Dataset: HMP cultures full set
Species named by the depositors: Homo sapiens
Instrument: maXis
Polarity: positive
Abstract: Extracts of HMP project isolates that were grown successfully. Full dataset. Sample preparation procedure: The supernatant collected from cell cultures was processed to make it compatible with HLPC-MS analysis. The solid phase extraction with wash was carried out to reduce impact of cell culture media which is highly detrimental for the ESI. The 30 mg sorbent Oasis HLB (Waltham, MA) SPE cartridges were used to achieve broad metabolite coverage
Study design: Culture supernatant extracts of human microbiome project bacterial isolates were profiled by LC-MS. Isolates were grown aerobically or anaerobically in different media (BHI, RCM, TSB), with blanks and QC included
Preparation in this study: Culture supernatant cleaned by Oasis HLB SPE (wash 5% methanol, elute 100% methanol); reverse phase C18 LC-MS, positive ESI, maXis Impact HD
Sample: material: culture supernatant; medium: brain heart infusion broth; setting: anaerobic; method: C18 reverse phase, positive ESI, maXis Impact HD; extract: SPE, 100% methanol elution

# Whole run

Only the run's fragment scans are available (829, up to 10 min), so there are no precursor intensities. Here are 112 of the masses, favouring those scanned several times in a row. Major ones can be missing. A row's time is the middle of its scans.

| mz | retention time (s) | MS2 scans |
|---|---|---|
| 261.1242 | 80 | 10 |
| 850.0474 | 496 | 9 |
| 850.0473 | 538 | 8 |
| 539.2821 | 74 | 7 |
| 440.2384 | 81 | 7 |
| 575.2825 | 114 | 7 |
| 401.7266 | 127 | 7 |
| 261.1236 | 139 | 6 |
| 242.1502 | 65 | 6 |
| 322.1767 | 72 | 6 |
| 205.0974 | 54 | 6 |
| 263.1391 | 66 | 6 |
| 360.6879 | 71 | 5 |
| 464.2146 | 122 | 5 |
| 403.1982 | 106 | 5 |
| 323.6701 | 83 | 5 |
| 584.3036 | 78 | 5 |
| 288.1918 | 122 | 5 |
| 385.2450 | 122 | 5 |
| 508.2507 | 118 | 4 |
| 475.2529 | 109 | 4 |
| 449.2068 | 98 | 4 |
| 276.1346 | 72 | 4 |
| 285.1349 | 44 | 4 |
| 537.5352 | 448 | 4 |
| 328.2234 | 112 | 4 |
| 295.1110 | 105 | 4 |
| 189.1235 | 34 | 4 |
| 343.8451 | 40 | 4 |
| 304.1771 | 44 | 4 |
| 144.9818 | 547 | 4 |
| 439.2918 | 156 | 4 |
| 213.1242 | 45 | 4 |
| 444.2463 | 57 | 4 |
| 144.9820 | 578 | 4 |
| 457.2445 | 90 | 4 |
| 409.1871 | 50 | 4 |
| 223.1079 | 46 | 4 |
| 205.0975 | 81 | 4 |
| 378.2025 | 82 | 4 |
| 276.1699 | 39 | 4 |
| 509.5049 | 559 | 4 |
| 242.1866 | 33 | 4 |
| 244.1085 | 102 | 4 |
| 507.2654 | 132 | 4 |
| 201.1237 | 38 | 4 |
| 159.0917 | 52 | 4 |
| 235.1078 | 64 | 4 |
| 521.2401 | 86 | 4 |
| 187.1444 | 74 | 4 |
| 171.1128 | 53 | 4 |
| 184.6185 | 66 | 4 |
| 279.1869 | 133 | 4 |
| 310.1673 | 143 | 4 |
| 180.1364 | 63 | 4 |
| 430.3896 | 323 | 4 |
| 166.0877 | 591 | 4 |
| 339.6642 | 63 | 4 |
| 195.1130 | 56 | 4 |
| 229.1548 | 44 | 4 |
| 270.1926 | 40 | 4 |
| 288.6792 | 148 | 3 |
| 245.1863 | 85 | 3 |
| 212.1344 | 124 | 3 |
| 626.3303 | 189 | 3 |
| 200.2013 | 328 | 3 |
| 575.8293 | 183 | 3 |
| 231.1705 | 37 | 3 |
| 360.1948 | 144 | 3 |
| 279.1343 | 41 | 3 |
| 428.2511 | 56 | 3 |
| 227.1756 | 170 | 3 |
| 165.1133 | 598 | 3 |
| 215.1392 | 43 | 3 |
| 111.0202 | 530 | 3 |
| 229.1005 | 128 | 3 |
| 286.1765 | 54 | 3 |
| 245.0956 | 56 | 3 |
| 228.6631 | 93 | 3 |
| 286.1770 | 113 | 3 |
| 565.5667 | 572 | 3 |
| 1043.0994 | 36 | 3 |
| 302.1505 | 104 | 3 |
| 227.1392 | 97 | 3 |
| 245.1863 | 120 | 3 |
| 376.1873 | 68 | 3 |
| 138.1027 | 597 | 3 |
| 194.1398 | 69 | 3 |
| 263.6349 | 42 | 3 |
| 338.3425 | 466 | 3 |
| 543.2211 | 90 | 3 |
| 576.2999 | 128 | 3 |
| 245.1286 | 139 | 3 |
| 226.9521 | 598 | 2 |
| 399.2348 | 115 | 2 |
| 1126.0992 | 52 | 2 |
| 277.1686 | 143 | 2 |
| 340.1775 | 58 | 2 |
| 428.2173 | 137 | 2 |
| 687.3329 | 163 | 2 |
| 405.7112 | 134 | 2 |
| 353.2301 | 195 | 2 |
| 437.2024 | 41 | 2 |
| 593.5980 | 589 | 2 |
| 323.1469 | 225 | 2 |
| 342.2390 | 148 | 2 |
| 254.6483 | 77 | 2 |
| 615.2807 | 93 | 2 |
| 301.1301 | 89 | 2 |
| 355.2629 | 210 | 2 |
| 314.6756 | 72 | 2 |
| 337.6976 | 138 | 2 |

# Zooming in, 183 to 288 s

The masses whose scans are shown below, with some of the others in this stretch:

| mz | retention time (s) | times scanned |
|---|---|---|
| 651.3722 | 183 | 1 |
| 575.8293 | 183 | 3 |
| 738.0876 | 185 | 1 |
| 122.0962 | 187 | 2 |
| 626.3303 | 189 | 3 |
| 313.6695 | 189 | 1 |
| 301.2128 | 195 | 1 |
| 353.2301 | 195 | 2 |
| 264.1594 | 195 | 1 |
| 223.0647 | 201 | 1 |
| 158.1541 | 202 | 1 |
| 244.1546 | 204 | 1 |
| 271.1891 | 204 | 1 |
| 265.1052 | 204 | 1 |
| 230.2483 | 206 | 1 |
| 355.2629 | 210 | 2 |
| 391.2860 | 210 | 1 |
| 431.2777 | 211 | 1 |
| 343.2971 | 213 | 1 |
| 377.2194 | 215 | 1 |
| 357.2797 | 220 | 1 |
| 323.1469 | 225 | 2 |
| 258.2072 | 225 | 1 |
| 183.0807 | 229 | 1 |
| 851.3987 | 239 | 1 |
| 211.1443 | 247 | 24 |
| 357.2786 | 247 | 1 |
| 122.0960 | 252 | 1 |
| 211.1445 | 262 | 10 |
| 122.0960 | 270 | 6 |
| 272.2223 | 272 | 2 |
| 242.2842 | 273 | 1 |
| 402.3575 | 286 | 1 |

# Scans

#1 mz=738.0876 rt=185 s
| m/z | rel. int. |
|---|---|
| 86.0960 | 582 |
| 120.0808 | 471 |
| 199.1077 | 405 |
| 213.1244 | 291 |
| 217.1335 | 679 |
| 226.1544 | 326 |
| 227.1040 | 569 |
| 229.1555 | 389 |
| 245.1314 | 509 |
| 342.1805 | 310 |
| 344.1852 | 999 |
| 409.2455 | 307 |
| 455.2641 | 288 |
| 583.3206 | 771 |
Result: By mass alone: 86.0960 C5H12N+. No confident formula. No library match.

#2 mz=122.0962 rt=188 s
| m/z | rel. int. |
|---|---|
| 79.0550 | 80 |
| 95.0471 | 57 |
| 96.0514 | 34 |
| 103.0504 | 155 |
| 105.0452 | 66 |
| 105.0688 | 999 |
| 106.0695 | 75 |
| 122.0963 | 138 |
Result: Ion formula C8H12N+; adduct and structure open.
Assigned peaks:
- 79.0550 C6H7+ loss of C2H5N
- 105.0688 C8H9+ loss of NH3
- 122.0963 C8H12N+ (precursor)

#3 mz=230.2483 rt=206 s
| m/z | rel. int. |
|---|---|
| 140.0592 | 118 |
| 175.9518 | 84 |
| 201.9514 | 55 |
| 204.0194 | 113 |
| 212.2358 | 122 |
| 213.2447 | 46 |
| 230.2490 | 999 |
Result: Ion formula probably C14H32NO+.

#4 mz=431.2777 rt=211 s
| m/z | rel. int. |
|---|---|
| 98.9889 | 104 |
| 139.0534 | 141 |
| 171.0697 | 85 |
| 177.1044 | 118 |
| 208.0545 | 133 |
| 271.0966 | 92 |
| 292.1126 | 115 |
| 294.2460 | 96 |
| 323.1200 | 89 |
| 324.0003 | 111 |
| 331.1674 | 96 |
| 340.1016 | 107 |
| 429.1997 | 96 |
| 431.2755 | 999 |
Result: Ion formula probably C24H40NaO5+. This ion alone may not settle the call.

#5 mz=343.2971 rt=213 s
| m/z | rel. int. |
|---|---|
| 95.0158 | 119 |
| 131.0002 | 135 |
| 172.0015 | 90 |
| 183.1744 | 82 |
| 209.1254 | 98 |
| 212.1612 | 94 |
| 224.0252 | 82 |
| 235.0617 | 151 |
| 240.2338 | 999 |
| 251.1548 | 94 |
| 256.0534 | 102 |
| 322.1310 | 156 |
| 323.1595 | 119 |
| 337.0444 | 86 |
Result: Ion formula probably C19H39N2O3+.

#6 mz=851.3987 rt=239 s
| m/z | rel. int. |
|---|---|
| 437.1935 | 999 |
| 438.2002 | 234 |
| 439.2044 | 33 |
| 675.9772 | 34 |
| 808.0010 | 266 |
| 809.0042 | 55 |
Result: Ion formula probably C48H60NaO12+.

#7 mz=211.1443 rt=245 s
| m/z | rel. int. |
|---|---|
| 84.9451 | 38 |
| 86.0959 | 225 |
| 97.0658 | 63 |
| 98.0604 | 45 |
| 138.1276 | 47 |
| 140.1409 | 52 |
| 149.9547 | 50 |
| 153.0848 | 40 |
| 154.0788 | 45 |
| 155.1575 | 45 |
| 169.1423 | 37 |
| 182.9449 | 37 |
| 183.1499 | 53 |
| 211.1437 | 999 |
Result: Ion formula C11H19N2O2+; adduct and structure open.
Candidates for C11H18N2O2 [M+H]+, with the chance of each:
- Cyclo(proline-leucine), CC(C)CC1NC(=O)C2CCCN2C1=O (0.09)
- CCCCC1NC(=O)C2CCCN2C1=O (0.07)
- not listed (0.84)
Assigned peaks:
- 86.0959 C5H12N+
- 97.0658 C6H9O+
- 98.0604 C5H8NO+
- 138.1276 C9H16N+ loss of C2H3NO2
- 183.1499 C10H19N2O+ loss of CO
- 211.1437 C11H19N2O2+ (precursor)

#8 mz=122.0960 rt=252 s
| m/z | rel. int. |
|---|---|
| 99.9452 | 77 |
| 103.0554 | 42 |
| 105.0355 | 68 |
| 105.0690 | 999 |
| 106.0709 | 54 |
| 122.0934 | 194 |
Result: Ion formula C8H12N+; adduct and structure open. Likely class: Benzene and substituted derivatives.
Assigned peaks:
- 105.0690 C8H9+ loss of NH3

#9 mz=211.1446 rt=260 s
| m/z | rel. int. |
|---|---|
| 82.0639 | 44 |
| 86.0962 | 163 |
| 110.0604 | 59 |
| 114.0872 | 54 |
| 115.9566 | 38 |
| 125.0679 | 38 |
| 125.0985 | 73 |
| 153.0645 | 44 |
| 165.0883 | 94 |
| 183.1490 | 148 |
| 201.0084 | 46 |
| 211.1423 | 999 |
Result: C11H19N2O2+; most likely C11H18N2O2 as [M+H]+. No structure assigned. Likely class: Carboxylic acids and derivatives.
Candidates for C11H18N2O2 [M+H]+, with the chance of each:
- Cyclo(proline-leucine), CC(C)CC1NC(=O)C2CCCN2C1=O (0.35)
- not listed (0.65)
Assigned peaks:
- 82.0639 C5H8N+
- 86.0962 C5H12N+
- 110.0604 C6H8NO+
- 153.0645 C7H9N2O2+ loss of C4H10
- 183.1490 C10H19N2O+ loss of CO
- 211.1423 C11H19N2O2+ (precursor)

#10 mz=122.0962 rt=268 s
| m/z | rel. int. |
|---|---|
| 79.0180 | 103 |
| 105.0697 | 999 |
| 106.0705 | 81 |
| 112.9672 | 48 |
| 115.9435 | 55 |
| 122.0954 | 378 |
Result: Ion formula C8H12N+; adduct and structure open.
Assigned peaks:
- 105.0697 C8H9+ loss of NH3
- 122.0954 C8H12N+ (precursor)

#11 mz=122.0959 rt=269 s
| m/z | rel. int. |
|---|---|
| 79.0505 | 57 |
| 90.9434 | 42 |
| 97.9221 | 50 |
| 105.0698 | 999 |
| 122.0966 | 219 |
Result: Ion formula C8H12N+; adduct and structure open. Likely class: Benzene and substituted derivatives.
Assigned peaks:
- 105.0698 C8H9+ loss of NH3
- 122.0966 C8H12N+ (precursor)

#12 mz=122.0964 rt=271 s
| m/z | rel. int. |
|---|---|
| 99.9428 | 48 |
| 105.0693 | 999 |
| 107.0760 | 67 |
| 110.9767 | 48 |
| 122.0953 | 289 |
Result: Ion formula C8H12N+; adduct and structure open.
Assigned peaks:
- 105.0693 C8H9+ loss of NH3
- 122.0953 C8H12N+ (precursor)

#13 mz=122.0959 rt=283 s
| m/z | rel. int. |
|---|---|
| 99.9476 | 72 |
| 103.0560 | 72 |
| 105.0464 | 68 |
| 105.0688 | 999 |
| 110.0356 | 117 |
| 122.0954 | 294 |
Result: Ion formula C8H12N+; adduct and structure open. Likely class: Benzene and substituted derivatives.
Assigned peaks:
- 105.0688 C8H9+ loss of NH3
- 122.0954 C8H12N+ (precursor)

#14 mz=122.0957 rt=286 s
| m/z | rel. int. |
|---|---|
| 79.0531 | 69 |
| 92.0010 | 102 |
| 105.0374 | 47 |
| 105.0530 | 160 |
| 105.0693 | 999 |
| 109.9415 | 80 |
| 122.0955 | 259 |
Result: Ion formula C8H12N+; adduct and structure open.
Assigned peaks:
- 79.0531 C6H7+ loss of C2H5N
- 105.0693 C8H9+ loss of NH3
- 122.0955 C8H12N+ (precursor)

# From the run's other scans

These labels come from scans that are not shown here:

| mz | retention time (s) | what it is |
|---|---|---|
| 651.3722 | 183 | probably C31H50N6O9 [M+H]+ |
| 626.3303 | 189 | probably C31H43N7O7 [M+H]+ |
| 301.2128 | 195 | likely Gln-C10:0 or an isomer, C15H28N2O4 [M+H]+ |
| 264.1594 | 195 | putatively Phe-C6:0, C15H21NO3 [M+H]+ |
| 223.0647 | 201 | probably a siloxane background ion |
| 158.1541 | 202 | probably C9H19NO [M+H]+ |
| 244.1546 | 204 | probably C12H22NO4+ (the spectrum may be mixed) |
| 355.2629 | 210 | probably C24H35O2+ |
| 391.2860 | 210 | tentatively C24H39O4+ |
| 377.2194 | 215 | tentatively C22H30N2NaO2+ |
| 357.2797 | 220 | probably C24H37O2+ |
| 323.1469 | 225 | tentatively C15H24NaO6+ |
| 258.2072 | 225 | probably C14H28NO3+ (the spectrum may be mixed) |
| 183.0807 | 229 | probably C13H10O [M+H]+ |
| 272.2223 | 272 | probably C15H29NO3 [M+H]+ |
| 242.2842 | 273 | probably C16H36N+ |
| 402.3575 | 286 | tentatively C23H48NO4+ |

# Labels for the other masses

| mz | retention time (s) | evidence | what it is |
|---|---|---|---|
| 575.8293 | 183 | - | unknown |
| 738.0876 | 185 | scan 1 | unknown |
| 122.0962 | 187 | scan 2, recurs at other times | C8H12N+ (perhaps background, or a peak's tail) |
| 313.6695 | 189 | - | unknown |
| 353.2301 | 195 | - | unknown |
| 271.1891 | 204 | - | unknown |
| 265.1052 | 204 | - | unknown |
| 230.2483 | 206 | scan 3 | tentatively C14H32NO+ |
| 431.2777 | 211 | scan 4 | tentatively C24H40NaO5+ |
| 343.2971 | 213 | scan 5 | tentatively C19H39N2O3+ |
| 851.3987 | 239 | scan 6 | tentatively C48H60NaO12+ |
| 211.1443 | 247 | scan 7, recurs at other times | C11H19N2O2+ (perhaps background, or a peak's tail) |
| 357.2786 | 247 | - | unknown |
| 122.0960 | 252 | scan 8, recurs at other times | C8H12N+ (perhaps background, or a peak's tail) |
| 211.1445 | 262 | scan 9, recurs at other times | probably C11H18N2O2 [M+H]+ (perhaps background, or a peak's tail) |
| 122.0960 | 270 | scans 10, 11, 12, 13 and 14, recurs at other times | C8H12N+ (perhaps background, or a peak's tail) |